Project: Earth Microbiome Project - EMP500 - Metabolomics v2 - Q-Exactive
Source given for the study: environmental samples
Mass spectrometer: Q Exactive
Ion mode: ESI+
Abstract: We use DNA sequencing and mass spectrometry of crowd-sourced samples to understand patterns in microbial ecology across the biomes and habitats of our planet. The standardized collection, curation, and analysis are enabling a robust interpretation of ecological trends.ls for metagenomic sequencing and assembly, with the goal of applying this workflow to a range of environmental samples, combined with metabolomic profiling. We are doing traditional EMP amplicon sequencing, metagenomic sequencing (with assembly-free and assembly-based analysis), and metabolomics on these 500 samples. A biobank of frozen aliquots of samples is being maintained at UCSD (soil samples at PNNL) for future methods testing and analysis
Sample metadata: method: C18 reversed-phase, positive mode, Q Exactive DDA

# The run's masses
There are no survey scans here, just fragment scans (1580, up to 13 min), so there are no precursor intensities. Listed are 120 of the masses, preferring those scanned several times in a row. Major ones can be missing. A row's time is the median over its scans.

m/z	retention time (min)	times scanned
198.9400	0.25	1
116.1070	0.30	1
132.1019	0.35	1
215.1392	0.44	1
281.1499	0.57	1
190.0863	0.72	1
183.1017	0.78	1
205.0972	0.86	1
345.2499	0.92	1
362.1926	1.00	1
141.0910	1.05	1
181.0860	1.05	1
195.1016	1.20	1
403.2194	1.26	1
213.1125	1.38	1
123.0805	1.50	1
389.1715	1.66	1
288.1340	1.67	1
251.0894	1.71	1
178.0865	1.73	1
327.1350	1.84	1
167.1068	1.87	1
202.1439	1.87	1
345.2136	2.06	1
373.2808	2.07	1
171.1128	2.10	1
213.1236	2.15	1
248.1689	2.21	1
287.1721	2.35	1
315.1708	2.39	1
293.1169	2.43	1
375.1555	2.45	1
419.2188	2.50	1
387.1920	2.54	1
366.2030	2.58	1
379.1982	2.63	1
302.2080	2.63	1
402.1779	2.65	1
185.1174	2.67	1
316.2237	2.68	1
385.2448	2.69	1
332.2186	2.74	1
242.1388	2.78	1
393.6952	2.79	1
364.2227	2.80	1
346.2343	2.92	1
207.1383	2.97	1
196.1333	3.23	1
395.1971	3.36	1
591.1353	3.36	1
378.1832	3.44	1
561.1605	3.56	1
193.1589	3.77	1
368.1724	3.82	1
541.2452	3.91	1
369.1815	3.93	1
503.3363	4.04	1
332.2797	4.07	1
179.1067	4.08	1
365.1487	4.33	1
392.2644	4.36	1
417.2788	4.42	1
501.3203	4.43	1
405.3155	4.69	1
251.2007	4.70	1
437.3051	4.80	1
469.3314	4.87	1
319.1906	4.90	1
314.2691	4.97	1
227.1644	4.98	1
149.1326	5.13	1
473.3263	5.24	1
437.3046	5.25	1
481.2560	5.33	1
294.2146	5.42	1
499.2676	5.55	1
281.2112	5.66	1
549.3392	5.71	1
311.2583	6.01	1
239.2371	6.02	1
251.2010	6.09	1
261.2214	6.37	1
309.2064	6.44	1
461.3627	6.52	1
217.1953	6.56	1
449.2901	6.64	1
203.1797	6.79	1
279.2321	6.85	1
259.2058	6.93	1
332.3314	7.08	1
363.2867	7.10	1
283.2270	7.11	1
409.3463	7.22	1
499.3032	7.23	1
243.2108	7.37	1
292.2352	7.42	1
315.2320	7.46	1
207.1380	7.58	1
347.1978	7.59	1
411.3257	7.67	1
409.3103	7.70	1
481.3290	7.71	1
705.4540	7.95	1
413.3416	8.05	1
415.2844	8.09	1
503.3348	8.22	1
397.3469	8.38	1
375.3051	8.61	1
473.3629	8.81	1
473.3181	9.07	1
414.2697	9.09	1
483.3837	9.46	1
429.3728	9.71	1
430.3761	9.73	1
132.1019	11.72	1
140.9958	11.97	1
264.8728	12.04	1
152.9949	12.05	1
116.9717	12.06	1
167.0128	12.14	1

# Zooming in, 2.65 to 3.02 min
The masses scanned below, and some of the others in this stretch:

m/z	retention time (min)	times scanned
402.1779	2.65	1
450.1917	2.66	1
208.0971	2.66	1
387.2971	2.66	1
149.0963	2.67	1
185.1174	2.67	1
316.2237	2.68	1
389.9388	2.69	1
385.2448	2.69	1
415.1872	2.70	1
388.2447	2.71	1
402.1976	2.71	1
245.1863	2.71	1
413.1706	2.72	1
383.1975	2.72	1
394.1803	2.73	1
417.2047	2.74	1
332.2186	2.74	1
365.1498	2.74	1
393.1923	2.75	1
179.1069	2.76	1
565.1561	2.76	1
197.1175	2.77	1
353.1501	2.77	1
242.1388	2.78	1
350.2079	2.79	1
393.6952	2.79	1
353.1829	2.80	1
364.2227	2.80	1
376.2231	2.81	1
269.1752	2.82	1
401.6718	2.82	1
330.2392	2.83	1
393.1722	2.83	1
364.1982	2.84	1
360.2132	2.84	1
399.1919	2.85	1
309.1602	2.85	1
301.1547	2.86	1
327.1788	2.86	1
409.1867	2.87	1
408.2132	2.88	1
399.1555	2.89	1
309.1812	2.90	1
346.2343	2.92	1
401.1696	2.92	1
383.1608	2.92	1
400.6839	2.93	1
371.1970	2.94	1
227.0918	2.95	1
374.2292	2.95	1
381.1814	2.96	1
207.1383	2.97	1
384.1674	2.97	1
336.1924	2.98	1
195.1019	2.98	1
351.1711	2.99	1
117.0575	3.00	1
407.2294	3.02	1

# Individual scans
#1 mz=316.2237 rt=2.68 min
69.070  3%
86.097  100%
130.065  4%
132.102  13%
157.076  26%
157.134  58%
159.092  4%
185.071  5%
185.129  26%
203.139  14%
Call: Ion C15H30N3O4+, likely [M+H]+ of C15H29N3O4; structure open. Estimated probability 0.98.
Candidates for C15H29N3O4 [M+H]+, with the chance of each: 0.13 Leu-Ala-Leu, CC(C)CC(N)C(=O)NC(C)C(=O)NC(CC(C)C)C(=O)O; 0.87 something else
Peaks: m/z 86.097 C5H12N+; m/z 132.102 C6H14NO2+ (C9H16N2O2 lost); m/z 157.076 C10H9N2+; m/z 157.134 C8H17N2O+ (C7H13NO3 lost); m/z 159.092 C10H11N2+; m/z 185.129 C9H17N2O2+ (C6H13NO2 lost); m/z 203.139 C9H19N2O3+ (C6H11NO lost)

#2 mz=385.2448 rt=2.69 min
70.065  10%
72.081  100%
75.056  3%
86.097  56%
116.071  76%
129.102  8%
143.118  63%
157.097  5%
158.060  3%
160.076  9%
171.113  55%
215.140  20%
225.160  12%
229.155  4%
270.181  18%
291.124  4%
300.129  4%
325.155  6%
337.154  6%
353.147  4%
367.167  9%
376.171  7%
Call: Ion C18H33N4O5+, likely [M+H]+ of C18H32N4O5; structure open. Estimated probability 0.95.
Peaks: m/z 70.065 C4H8N+; m/z 72.081 C4H10N+; m/z 86.097 C5H12N+; m/z 116.071 C5H10NO2+; m/z 129.102 C6H13N2O+; m/z 143.118 C7H15N2O+; m/z 157.097 C7H13N2O2+; m/z 160.076 C10H10NO+; m/z 171.113 C8H15N2O2+; m/z 215.140 C10H19N2O3+ (C8H14N2O2 lost); m/z 225.160 C12H21N2O2+ (C6H12N2O3 lost); m/z 270.181 C13H24N3O3+ (C5H9NO2 lost)

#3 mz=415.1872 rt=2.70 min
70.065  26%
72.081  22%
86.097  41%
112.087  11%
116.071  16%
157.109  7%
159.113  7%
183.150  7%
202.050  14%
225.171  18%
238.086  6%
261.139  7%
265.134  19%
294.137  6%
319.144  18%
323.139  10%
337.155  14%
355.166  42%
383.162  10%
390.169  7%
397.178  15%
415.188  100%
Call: Best ion formula, uncertain: C22H27N2O6+. Estimated probability 0.55.
Peaks: m/z 70.065 C4H8N+; m/z 72.081 C4H10N+; m/z 86.097 C5H12N+; m/z 116.071 C5H10NO2+; m/z 159.113 C7H15N2O2+; m/z 183.150 C10H19N2O+; m/z 202.050 C11H8NO3+; m/z 238.086 C15H12NO2+ (C7H15NO4 lost); m/z 261.139 C18H17N2+ (C4H10O6 lost); m/z 265.134 C17H17N2O+ (C5H10O5 lost); m/z 294.137 C18H18N2O2+•; m/z 319.144 C20H19N2O2+; m/z 323.139 C19H19N2O3+ (C3H8O3 lost); m/z 337.155 C20H21N2O3+ (C2H6O3 lost); m/z 355.166 C20H23N2O4+ (C2H4O2 lost); m/z 383.162 C21H23N2O5+ (CH4O lost); m/z 415.188 C22H27N2O6+ precursor

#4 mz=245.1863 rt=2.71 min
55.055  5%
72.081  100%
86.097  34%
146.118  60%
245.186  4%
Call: Ion C12H25N2O3+, likely [M+H]+ of C12H24N2O3; structure open. Estimated probability 1.00. Likely class: Carboxylic acids and derivatives.
Peaks: m/z 55.055 C4H7+ (C8H18N2O3 lost); m/z 72.081 C4H10N+ (C8H15NO3 lost); m/z 86.097 C5H12N+ (C7H13NO3 lost); m/z 146.118 C7H16NO2+ (C5H9NO lost); m/z 245.186 C12H25N2O3+ precursor

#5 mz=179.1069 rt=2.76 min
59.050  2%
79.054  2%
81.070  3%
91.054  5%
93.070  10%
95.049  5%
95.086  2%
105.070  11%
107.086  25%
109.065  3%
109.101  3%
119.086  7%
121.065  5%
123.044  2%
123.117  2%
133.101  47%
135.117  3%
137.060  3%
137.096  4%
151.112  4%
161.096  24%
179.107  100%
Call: Composition C11H15O2+; not identified further. Estimated probability 1.00.
Peaks: m/z 81.070 C6H9+ (C5H6O2 lost); m/z 91.054 C7H7+ (C4H8O2 lost); m/z 93.070 C7H9+ (C4H6O2 lost); m/z 95.049 C6H7O+ (C5H8O lost); m/z 105.070 C8H9+ (C3H6O2 lost); m/z 107.086 C8H11+ (C3H4O2 lost); m/z 109.065 C7H9O+ (C4H6O lost); m/z 109.101 C8H13+ (C3H2O2 lost); m/z 119.086 C9H11+ (C2H4O2 lost); m/z 121.065 C8H9O+ (C3H6O lost); m/z 123.044 C7H7O2+ (C4H8 lost); m/z 123.117 C9H15+ (C2O2 lost); m/z 137.060 C8H9O2+ (C3H6 lost); m/z 137.096 C9H13O+ (C2H2O lost); m/z 151.112 C10H15O+ (CO lost); m/z 161.096 C11H13O+ (H2O lost); m/z 179.107 C11H15O2+ precursor

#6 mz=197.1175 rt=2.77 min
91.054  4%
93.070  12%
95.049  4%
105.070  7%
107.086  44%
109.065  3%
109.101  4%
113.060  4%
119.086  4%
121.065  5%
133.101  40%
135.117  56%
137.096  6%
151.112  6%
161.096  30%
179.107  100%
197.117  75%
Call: C11H16O3, seen as [M+H]+. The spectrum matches Loliolide, CC1(C)CC(O)CC2(C)OC(=O)C=C12 (MSI level 2).
Peaks: m/z 91.054 C7H7+ (C4H10O3 lost); m/z 93.070 C7H9+ (C4H8O3 lost); m/z 95.049 C6H7O+ (C5H10O2 lost); m/z 105.070 C8H9+ (C3H8O3 lost); m/z 107.086 C8H11+ (C3H6O3 lost); m/z 109.065 C7H9O+ (C4H8O2 lost); m/z 109.101 C8H13+ (C3H4O3 lost); m/z 113.060 C6H9O2+ (C5H8O lost); m/z 119.086 C9H11+ (C2H6O3 lost); m/z 121.065 C8H9O+ (C3H8O2 lost); m/z 137.096 C9H13O+ (C2H4O2 lost); m/z 151.112 C10H15O+ (CH2O2 lost); m/z 161.096 C11H13O+ (2 H2O lost); m/z 179.107 C11H15O2+ (H2O lost); m/z 197.117 C11H17O3+ precursor

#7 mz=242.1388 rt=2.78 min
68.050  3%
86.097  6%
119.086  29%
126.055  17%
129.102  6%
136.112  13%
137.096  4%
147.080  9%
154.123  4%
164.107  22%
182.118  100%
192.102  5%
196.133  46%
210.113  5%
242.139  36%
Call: Composition C12H20NO4+; not identified further. Estimated probability 0.99. Likely class: Carboxylic acids and derivatives.
Peaks: m/z 86.097 C5H12N+ (C7H8O4 lost); m/z 119.086 C9H11+ (C3H9NO4 lost); m/z 126.055 C6H8NO2+ (C6H12O2 lost); m/z 136.112 C9H14N+ (C3H6O4 lost); m/z 147.080 C10H11O+; m/z 154.123 C9H16NO+ (C3H4O3 lost); m/z 164.107 C10H14NO+ (C2H6O3 lost); m/z 182.118 C10H16NO2+ (C2H4O2 lost); m/z 192.102 C11H14NO2+; m/z 196.133 C11H18NO2+ (CH2O2 lost); m/z 210.113 C11H16NO3+ (CH4O lost); m/z 242.139 C12H20NO4+ precursor

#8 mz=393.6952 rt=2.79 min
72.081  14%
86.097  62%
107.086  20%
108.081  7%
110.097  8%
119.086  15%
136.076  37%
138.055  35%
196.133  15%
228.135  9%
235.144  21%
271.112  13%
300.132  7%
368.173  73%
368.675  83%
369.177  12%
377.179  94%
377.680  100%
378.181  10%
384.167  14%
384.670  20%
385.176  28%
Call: Low-mass fragments fit 138.055 C7H8NO2+, 136.076 C8H10NO+, 119.086 C9H11+, 110.097 C7H12N+, 108.081 C7H10N+, 107.086 C8H11+, 86.097 C5H12N+, 72.081 C4H10N+. Possible markers: 136.076 (tyrosine immonium), 86.097 (leucine or isoleucine immonium).

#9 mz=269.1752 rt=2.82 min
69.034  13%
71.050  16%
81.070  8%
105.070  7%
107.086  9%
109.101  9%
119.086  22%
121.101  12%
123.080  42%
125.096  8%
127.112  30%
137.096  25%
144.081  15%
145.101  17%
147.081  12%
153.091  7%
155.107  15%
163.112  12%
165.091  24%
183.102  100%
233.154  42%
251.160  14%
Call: Composition C15H25O4+; not identified further. Estimated probability 1.00.
Peaks: m/z 69.034 C4H5O+; m/z 71.050 C4H7O+ (C11H18O3 lost); m/z 81.070 C6H9+ (C9H16O4 lost); m/z 105.070 C8H9+ (C7H16O4 lost); m/z 107.086 C8H11+ (C7H14O4 lost); m/z 109.101 C8H13+ (C7H12O4 lost); m/z 119.086 C9H11+ (C6H14O4 lost); m/z 123.080 C8H11O+ (C7H14O3 lost); m/z 125.096 C8H13O+ (C7H12O3 lost); m/z 127.112 C8H15O+ (C7H10O3 lost); m/z 137.096 C9H13O+ (C6H12O3 lost); m/z 145.101 C11H13+; m/z 147.081 C10H11O+; m/z 153.091 C9H13O2+ (C6H12O2 lost); m/z 155.107 C9H15O2+ (C6H10O2 lost); m/z 163.112 C11H15O+ (C4H10O3 lost); m/z 165.091 C10H13O2+ (C5H12O2 lost); m/z 183.102 C10H15O3+ (C5H10O lost); m/z 233.154 C15H21O2+ (2 H2O lost)

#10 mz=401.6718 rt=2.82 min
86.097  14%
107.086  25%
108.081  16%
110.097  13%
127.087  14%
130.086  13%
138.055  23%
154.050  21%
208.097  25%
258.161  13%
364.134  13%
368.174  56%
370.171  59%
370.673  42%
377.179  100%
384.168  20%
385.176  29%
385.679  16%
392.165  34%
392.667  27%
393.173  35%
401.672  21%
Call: Low-mass fragments fit 154.050 C7H8NO3+, 138.055 C7H8NO2+, 130.086 C6H12NO2+, 127.087 C6H11N2O+, 110.097 C7H12N+, 108.081 C7H10N+, 107.086 C8H11+, 86.097 C5H12N+.

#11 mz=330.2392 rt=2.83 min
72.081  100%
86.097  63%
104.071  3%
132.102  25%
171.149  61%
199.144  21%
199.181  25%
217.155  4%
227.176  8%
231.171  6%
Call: Ion C16H32N3O4+, likely [M+H]+ of C16H31N3O4; structure open. Estimated probability 0.98.
Peaks: m/z 72.081 C4H10N+; m/z 86.097 C5H12N+; m/z 132.102 C6H14NO2+ (C10H18N2O2 lost); m/z 171.149 C9H19N2O+ (C7H13NO3 lost); m/z 199.144 C10H19N2O2+ (C6H13NO2 lost); m/z 199.181 C11H23N2O+ (C5H9NO3 lost); m/z 217.155 C10H21N2O3+ (C6H11NO lost); m/z 227.176 C12H23N2O2+ (C4H9NO2 lost); m/z 231.171 C11H23N2O3+ (C5H9NO lost)

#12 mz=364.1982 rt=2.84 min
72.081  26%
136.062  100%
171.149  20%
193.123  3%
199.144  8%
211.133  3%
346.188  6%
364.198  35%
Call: Ion C17H26N5O4+, likely [M+H]+ of C17H25N5O4; structure open. Estimated probability 0.87.
Peaks: m/z 72.081 C4H10N+; m/z 136.062 C5H6N5+; m/z 171.149 C9H19N2O+ (C8H7N3O3 lost); m/z 199.144 C10H19N2O2+ (C7H7N3O2 lost); m/z 346.188 C17H24N5O3+ (H2O lost); m/z 364.198 C17H26N5O4+ precursor

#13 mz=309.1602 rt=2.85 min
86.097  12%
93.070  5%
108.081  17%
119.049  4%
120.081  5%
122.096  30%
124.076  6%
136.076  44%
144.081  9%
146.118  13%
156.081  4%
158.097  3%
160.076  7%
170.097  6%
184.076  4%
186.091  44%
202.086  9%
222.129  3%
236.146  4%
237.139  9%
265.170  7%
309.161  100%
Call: Ion C19H21N2O2+, likely [M+H]+ of C19H20N2O2; structure open. Estimated probability 0.78.
Candidates for C19H20N2O2 [M+H]+, with the chance of each: 0.11 normavacurine-21-one, CC=C1C(=O)N2CCc3c4n(c5ccccc35)C(CO)C1CC42; 0.03 O=C1OCC=C2CN3CCC45c6ccccc6NC4C1C2CC35; 0.86 something else
Peaks: m/z 86.097 C5H12N+; m/z 93.070 C7H9+; m/z 108.081 C7H10N+; m/z 119.049 C8H7O+ (C11H14N2O lost); m/z 120.081 C8H10N+ (C11H11NO2 lost); m/z 122.096 C8H12N+ (C11H9NO2 lost); m/z 124.076 C7H10NO+ (C12H11NO lost); m/z 136.076 C8H10NO+ (C11H11NO lost); m/z 144.081 C10H10N+ (C9H11NO2 lost); m/z 156.081 C11H10N+ (C8H11NO2 lost); m/z 158.097 C11H12N+ (C8H9NO2 lost); m/z 160.076 C10H10NO+ (C9H11NO lost); m/z 170.097 C12H12N+ (C7H9NO2 lost); m/z 184.076 C12H10NO+ (C7H11NO lost); m/z 186.091 C12H12NO+ (C7H9NO lost); m/z 202.086 C12H12NO2+ (C7H9N lost); m/z 222.129 C16H16N+ (C3H5NO2 lost); m/z 237.139 C16H17N2+ (C3H4O2 lost); m/z 265.170 C18H21N2+ (CO2 lost); m/z 309.161 C19H21N2O2+ precursor

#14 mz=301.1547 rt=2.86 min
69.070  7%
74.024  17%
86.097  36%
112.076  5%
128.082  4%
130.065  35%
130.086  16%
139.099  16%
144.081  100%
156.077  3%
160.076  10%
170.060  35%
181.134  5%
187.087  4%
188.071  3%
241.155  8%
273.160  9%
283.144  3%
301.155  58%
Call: Composition C17H21N2O3+; not identified further. Estimated probability 0.99.
Peaks: m/z 69.070 C5H9+; m/z 74.024 C2H4NO2+; m/z 86.097 C5H12N+; m/z 112.076 C6H10NO+ (C11H11NO2 lost); m/z 130.065 C9H8N+ (C8H13NO3 lost); m/z 130.086 C6H12NO2+ (C11H9NO lost); m/z 144.081 C10H10N+ (C7H11NO3 lost); m/z 160.076 C10H10NO+ (C7H11NO2 lost); m/z 170.060 C11H8NO+ (C6H13NO2 lost); m/z 181.134 C10H17N2O+ (C7H4O2 lost); m/z 273.160 C16H21N2O2+ (CO lost); m/z 301.155 C17H21N2O3+ precursor

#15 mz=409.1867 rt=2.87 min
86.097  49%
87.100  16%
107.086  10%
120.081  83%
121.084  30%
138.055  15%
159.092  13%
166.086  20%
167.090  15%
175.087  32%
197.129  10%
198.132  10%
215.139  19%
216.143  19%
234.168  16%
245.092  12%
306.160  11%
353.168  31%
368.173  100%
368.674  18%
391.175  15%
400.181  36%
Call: Neutral losses: H2O to 391.175. Low-mass fragments fit 166.086 C9H12NO2+, 159.092 C10H11N2+, 138.055 C7H8NO2+, 120.081 C8H10N+, 107.086 C8H11+, 86.097 C5H12N+. Possible markers: 120.081 (phenylalanine immonium), 86.097 (leucine or isoleucine immonium). Tentative formulas, best first: C22H25N4O4+ 0.14.

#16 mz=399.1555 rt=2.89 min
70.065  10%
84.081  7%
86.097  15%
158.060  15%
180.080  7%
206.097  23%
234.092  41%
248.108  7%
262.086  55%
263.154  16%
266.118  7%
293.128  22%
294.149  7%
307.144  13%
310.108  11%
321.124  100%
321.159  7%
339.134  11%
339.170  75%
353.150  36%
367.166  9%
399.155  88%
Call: Ion C21H23N2O6+, likely [M+H]+ of C21H22N2O6; structure open. Estimated probability 0.84.
Peaks: m/z 70.065 C4H8N+; m/z 84.081 C5H10N+; m/z 86.097 C5H12N+; m/z 158.060 C10H8NO+; m/z 180.080 C13H10N+; m/z 206.097 C15H12N+ (C6H11NO6 lost); m/z 234.092 C16H12NO+ (C5H11NO5 lost); m/z 248.108 C17H14NO+ (C4H9NO5 lost); m/z 262.086 C17H12NO2+ (C4H11NO4 lost); m/z 263.154 C18H19N2+ (C3H4O6 lost); m/z 266.118 C17H16NO2+ (C4H7NO4 lost); m/z 293.128 C18H17N2O2+ (C3H6O4 lost); m/z 294.149 C19H20NO2+ (C2H3NO4 lost); m/z 307.144 C19H19N2O2+ (C2H4O4 lost); m/z 310.108 C18H16NO4+ (C3H7NO2 lost); m/z 321.124 C19H17N2O3+ (C2H6O3 lost); m/z 339.134 C19H19N2O4+ (C2H4O2 lost); m/z 353.150 C20H21N2O4+ (CH2O2 lost); m/z 399.155 C21H23N2O6+ precursor

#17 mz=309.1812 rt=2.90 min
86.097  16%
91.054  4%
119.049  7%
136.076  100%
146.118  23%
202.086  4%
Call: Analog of H-Tyr-Leu-OH (CC(C)CC(NC(=O)C(N)Cc1ccc(O)cc1)C(=O)O); mass difference +14.0157, +CH2. Ion C16H25N2O4+, neutral C16H24N2O4. Most simply one more CH2 (methylated form or homolog), position undetermined. The link is tentative.
Peaks: m/z 86.097 C5H12N+; m/z 91.054 C7H7+; m/z 119.049 C8H7O+ (C8H18N2O3 lost); m/z 136.076 C8H10NO+ (C8H15NO3 lost); m/z 146.118 C7H16NO2+ (C9H9NO2 lost)

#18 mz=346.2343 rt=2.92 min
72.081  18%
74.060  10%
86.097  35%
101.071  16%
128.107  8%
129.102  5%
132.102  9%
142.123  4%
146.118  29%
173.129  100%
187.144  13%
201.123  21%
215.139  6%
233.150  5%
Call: Ion C16H32N3O5+, likely [M+H]+ of C16H31N3O5; structure open. Estimated probability 0.94.
Peaks: m/z 72.081 C4H10N+; m/z 74.060 C3H8NO+; m/z 86.097 C5H12N+; m/z 101.071 C4H9N2O+; m/z 128.107 C7H14NO+; m/z 129.102 C6H13N2O+; m/z 132.102 C6H14NO2+; m/z 146.118 C7H16NO2+; m/z 173.129 C8H17N2O2+ (C8H15NO3 lost); m/z 187.144 C9H19N2O2+ (C7H13NO3 lost); m/z 201.123 C9H17N2O3+ (C7H15NO2 lost); m/z 215.139 C10H19N2O3+ (C6H13NO2 lost); m/z 233.150 C10H21N2O4+ (C6H11NO lost)

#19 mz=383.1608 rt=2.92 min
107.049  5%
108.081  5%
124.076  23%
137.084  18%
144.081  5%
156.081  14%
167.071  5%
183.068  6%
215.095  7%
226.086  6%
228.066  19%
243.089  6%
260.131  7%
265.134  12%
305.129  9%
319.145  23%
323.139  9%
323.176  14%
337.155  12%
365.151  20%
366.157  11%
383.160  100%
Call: Ion C21H23N2O5+, likely [M+H]+ of C21H22N2O5; structure open. Estimated probability 0.91.
Candidates for C21H22N2O5 [M+H]+, with the chance of each: 0.12 CC=C1C[N+]2([O-])C3CC45c6ccccc6NC4(O3)C2CC1C5(C=O)C(=O)OC (in silico); 0.88 something else
Peaks: m/z 107.049 C7H7O+; m/z 108.081 C7H10N+; m/z 124.076 C7H10NO+; m/z 137.084 C8H11NO+•; m/z 144.081 C10H10N+; m/z 156.081 C11H10N+; m/z 167.071 C9H11O3+; m/z 183.068 C12H9NO+•; m/z 215.095 C13H13NO2+•; m/z 226.086 C14H12NO2+ (C7H11NO3 lost); m/z 228.066 C13H10NO3+ (C8H13NO2 lost); m/z 243.089 C14H13NO3+•; m/z 260.131 C18H16N2+•; m/z 265.134 C17H17N2O+ (C4H6O4 lost); m/z 305.129 C19H17N2O2+ (C2H6O3 lost); m/z 319.145 C20H19N2O2+ (CH2O2 + H2O lost); m/z 323.139 C19H19N2O3+ (C2H4O2 lost); m/z 337.155 C20H21N2O3+ (CH2O2 lost); m/z 365.151 C21H21N2O4+ (H2O lost); m/z 366.157 C21H22N2O4+•; m/z 383.160 C21H23N2O5+ precursor

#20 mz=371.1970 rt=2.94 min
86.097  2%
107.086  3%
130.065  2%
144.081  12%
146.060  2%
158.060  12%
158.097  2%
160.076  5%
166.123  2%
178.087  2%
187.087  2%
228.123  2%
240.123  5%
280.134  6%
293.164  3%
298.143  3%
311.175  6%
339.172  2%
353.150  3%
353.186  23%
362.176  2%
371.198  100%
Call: Ion C21H27N2O4+, likely [M+H]+ of C21H26N2O4; structure open. Estimated probability 0.96.
Candidates for C21H26N2O4 [M+H]+, with the chance of each: 0.18 Heyneanine hydroxyindolenine, COC(=O)C12CC3CC(C(C)O)C1N(CCC1(O)C2=Nc2ccccc21)C3; 0.08 COC(=O)C12CC3CC(C(C)O)C1N(CCC21Nc2ccccc2C1=O)C3; 0.04 10-Hydroxyheyneanine, COC(=O)C12CC3CC(C(C)O)C1N(CCc1c2[nH]c2ccc(O)cc12)C3; 0.70 something else
Peaks: m/z 86.097 C5H12N+; m/z 107.086 C8H11+; m/z 130.065 C9H8N+; m/z 144.081 C10H10N+; m/z 146.060 C9H8NO+; m/z 158.060 C10H8NO+; m/z 158.097 C11H12N+; m/z 160.076 C10H10NO+; m/z 166.123 C10H16NO+; m/z 178.087 C10H12NO2+ (C11H15NO2 lost); m/z 187.087 C11H11N2O+ (C10H16O3 lost); m/z 228.123 C11H18NO4+ (C10H9N lost); m/z 240.123 C12H18NO4+ (C9H9N lost); m/z 280.134 C18H18NO2+ (C3H9NO2 lost); m/z 293.164 C19H21N2O+ (C2H6O3 lost); m/z 298.143 C18H20NO3+ (C3H7NO lost); m/z 311.175 C19H23N2O2+ (C2H4O2 lost); m/z 353.186 C21H25N2O3+ (H2O lost); m/z 371.198 C21H27N2O4+ precursor

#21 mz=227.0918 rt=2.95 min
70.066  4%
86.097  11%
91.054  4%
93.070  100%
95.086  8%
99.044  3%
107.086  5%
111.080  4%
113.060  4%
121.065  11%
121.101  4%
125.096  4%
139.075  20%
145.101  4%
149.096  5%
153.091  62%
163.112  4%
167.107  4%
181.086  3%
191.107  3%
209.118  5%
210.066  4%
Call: Best formula C11H14O5 as [M+H]+; not identified further.
Peaks: m/z 91.054 C7H7+ (C4H8O5 lost); m/z 93.070 C7H9+ (C4H6O5 lost); m/z 95.086 C7H11+ (C4H4O5 lost); m/z 107.086 C8H11+ (C3H4O5 lost); m/z 113.060 C6H9O2+ (C5H6O3 lost); m/z 121.065 C8H9O+ (C3H6O4 lost); m/z 139.075 C8H11O2+ (C3H4O3 lost); m/z 149.096 C10H13O+ (CH2O4 lost); m/z 153.091 C9H13O2+ (C2H2O3 lost)

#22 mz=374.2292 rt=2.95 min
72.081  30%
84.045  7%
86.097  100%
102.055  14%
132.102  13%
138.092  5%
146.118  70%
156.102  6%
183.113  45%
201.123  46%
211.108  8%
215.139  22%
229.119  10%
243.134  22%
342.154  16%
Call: Ion C17H32N3O6+, likely [M+H]+ of C17H31N3O6; structure open. Estimated probability 1.00. Likely class: Polypeptides.
Peaks: m/z 72.081 C4H10N+; m/z 84.045 C4H6NO+; m/z 86.097 C5H12N+; m/z 102.055 C4H8NO2+; m/z 132.102 C6H14NO2+; m/z 138.092 C8H12NO+; m/z 146.118 C7H16NO2+; m/z 156.102 C8H14NO2+; m/z 183.113 C9H15N2O2+ (C8H17NO4 lost); m/z 201.123 C9H17N2O3+ (C8H15NO3 lost); m/z 211.108 C10H15N2O3+ (C7H17NO3 lost); m/z 215.139 C10H19N2O3+ (C7H13NO3 lost); m/z 229.119 C10H17N2O4+ (C7H15NO2 lost); m/z 243.134 C11H19N2O4+ (C6H13NO2 lost)

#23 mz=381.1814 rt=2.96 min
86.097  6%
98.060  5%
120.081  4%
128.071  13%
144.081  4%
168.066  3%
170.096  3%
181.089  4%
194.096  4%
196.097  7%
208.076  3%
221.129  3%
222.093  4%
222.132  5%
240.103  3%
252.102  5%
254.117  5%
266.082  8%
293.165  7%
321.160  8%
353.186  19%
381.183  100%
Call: Ion C22H25N2O4+, likely [M+H]+ of C22H24N2O4; structure open. Estimated probability 0.78.
Peaks: m/z 86.097 C5H12N+; m/z 98.060 C5H8NO+; m/z 120.081 C8H10N+; m/z 128.071 C6H10NO2+; m/z 144.081 C10H10N+; m/z 168.066 C8H10NO3+; m/z 170.096 C12H12N+; m/z 181.089 C13H11N+•; m/z 194.096 C14H12N+ (C8H13NO4 lost); m/z 196.097 C10H14NO3+ (C12H11NO lost); m/z 208.076 C14H10NO+ (C8H15NO3 lost); m/z 221.129 C12H17N2O2+ (C10H8O2 lost); m/z 240.103 C15H14NO2+ (C7H11NO2 lost); m/z 252.102 C16H14NO2+ (C6H11NO2 lost); m/z 254.117 C16H16NO2+ (C6H9NO2 lost); m/z 266.082 C16H12NO3+ (C6H13NO lost); m/z 293.165 C19H21N2O+ (C3H4O3 lost); m/z 321.160 C20H21N2O2+ (C2H4O2 lost); m/z 353.186 C21H25N2O3+ (CO lost); m/z 381.183 C22H25N2O4+ precursor

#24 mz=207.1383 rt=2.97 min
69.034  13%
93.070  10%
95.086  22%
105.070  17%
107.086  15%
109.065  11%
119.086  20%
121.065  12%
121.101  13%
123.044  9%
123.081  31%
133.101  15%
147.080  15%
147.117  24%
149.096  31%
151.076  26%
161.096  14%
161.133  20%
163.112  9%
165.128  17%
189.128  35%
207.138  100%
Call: Composition C13H19O2+; not identified further. Estimated probability 1.00.
Peaks: m/z 69.034 C4H5O+ (C9H14O lost); m/z 93.070 C7H9+ (C6H10O2 lost); m/z 95.086 C7H11+ (C6H8O2 lost); m/z 105.070 C8H9+ (C5H10O2 lost); m/z 107.086 C8H11+ (C5H8O2 lost); m/z 109.065 C7H9O+ (C6H10O lost); m/z 119.086 C9H11+ (C4H8O2 lost); m/z 121.065 C8H9O+ (C5H10O lost); m/z 123.044 C7H7O2+ (C6H12 lost); m/z 123.081 C8H11O+ (C5H8O lost); m/z 147.080 C10H11O+ (C3H8O lost); m/z 149.096 C10H13O+ (C3H6O lost); m/z 151.076 C9H11O2+ (C4H8 lost); m/z 161.096 C11H13O+ (C2H6O lost); m/z 161.133 C12H17+ (CH2O2 lost); m/z 163.112 C11H15O+ (C2H4O lost); m/z 165.128 C11H17O+ (C2H2O lost); m/z 189.128 C13H17O+ (H2O lost); m/z 207.138 C13H19O2+ precursor

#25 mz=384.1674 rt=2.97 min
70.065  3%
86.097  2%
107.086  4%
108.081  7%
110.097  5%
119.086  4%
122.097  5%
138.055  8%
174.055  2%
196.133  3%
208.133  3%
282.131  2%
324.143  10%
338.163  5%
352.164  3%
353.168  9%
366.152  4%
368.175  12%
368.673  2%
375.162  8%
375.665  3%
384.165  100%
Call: Neutral losses: CH2O2 to 338.163. Low-mass fragments fit 138.055 C7H8NO2+, 122.097 C8H12N+, 119.086 C9H11+, 110.097 C7H12N+, 108.081 C7H10N+, 107.086 C8H11+, 86.097 C5H12N+, 70.065 C4H8N+. Possible markers: 86.097 (leucine or isoleucine immonium), 70.065 (proline immonium).

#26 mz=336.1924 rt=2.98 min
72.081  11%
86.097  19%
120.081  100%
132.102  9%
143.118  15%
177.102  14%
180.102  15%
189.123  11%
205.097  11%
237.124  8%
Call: Ion C17H26N3O4+, likely [M+H]+ of C17H25N3O4; structure open. Estimated probability 0.97. Likely class: Polypeptides.
Candidates for C17H25N3O4 [M+H]+, with the chance of each: 0.46 Phe-Gly-Leu, CC(C)CC(NC(=O)CNC(=O)C(N)Cc1ccccc1)C(=O)O; 0.05 Phe-Gly-Ile, CCC(C)C(NC(=O)CNC(=O)C(N)Cc1ccccc1)C(=O)O; 0.49 something else
Peaks: m/z 72.081 C4H10N+; m/z 86.097 C5H12N+; m/z 120.081 C8H10N+; m/z 132.102 C6H14NO2+; m/z 143.118 C7H15N2O+ (C10H11NO3 lost); m/z 177.102 C10H13N2O+ (C7H13NO3 lost); m/z 180.102 C10H14NO2+ (C7H12N2O2 lost); m/z 189.123 C8H17N2O3+ (C9H9NO lost); m/z 205.097 C11H13N2O2+ (C6H13NO2 lost); m/z 237.124 C12H17N2O3+ (C5H9NO lost)

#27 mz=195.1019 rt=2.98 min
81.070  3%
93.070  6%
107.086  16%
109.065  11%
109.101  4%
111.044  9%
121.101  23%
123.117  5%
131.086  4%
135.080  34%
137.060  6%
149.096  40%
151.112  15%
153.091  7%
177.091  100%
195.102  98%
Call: Ion C11H15O3+, likely [M+H]+ of C11H14O3; structure open. Estimated probability 0.93.
Candidates for C11H14O3 [M+H]+, with the chance of each: 0.24 Dehydrololiolide, (R)-, CC1(C)CC(=O)CC2(C)OC(=O)C=C12; 0.76 something else
Peaks: m/z 93.070 C7H9+ (C4H6O3 lost); m/z 107.086 C8H11+ (C3H4O3 lost); m/z 109.065 C7H9O+ (C4H6O2 lost); m/z 109.101 C8H13+ (C3H2O3 lost); m/z 111.044 C6H7O2+ (C5H8O lost); m/z 123.117 C9H15+ (C2O3 lost); m/z 131.086 C10H11+ (CH2O2 + H2O lost); m/z 135.080 C9H11O+ (C2H4O2 lost); m/z 137.060 C8H9O2+ (C3H6O lost); m/z 149.096 C10H13O+ (CH2O2 lost); m/z 151.112 C10H15O+ (CO2 lost); m/z 153.091 C9H13O2+ (C2H2O lost); m/z 177.091 C11H13O2+ (H2O lost); m/z 195.102 C11H15O3+ precursor

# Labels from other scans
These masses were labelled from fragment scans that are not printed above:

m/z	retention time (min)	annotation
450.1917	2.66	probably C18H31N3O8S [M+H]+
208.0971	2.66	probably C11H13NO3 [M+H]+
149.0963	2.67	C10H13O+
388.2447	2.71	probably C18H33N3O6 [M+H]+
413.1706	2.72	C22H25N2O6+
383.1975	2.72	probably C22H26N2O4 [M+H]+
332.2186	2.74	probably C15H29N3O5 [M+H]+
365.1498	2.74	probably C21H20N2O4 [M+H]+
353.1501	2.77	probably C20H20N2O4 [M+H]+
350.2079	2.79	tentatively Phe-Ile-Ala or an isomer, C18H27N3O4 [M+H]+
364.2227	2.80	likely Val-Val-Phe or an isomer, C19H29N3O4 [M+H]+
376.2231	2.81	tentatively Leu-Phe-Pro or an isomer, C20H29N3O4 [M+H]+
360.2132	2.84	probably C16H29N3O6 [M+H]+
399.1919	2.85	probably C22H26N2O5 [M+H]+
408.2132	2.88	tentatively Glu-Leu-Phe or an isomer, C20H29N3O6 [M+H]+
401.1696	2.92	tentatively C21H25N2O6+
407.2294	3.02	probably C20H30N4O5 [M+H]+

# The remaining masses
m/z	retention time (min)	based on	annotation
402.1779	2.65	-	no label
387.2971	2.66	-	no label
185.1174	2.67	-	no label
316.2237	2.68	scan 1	probably C15H29N3O4 [M+H]+
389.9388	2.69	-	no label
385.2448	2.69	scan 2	probably C18H32N4O5 [M+H]+
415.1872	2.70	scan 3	tentatively C22H27N2O6+
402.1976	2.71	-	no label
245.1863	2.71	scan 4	probably C12H24N2O3 [M+H]+
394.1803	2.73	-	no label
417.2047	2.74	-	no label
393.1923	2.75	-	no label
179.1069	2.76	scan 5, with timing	probably [M+H-H2O]+ of the molecule that gives 197.1175 (putatively Loliolide)
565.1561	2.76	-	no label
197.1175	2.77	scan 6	putatively Loliolide, C11H16O3 [M+H]+
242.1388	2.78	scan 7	C12H20NO4+
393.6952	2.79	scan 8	no label
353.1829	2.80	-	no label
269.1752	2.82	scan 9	C15H25O4+
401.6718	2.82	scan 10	no label
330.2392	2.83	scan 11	probably C16H31N3O4 [M+H]+
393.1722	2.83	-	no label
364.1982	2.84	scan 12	probably C17H25N5O4 [M+H]+
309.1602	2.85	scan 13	probably C19H20N2O2 [M+H]+
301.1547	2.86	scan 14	C17H21N2O3+
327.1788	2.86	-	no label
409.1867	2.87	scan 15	no label
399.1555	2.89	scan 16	probably C21H22N2O6 [M+H]+
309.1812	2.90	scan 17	C16H25N2O4+
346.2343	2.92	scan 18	probably C16H31N3O5 [M+H]+
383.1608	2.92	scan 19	probably C21H22N2O5 [M+H]+
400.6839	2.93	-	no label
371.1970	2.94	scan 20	probably C21H26N2O4 [M+H]+
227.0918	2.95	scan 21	probably C11H14O5 [M+H]+
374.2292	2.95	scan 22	probably C17H31N3O6 [M+H]+
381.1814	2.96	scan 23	probably C22H24N2O4 [M+H]+
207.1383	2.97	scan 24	C13H19O2+
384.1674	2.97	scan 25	no label
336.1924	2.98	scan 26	probably C17H25N3O4 [M+H]+
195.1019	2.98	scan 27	probably C11H14O3 [M+H]+
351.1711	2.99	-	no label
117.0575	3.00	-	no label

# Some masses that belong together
- At 2.77 min, 2 masses probably come from one molecule, putatively Loliolide (C11H16O3): 197.1175 [M+H]+ and 179.1069 [M+H-H2O]+.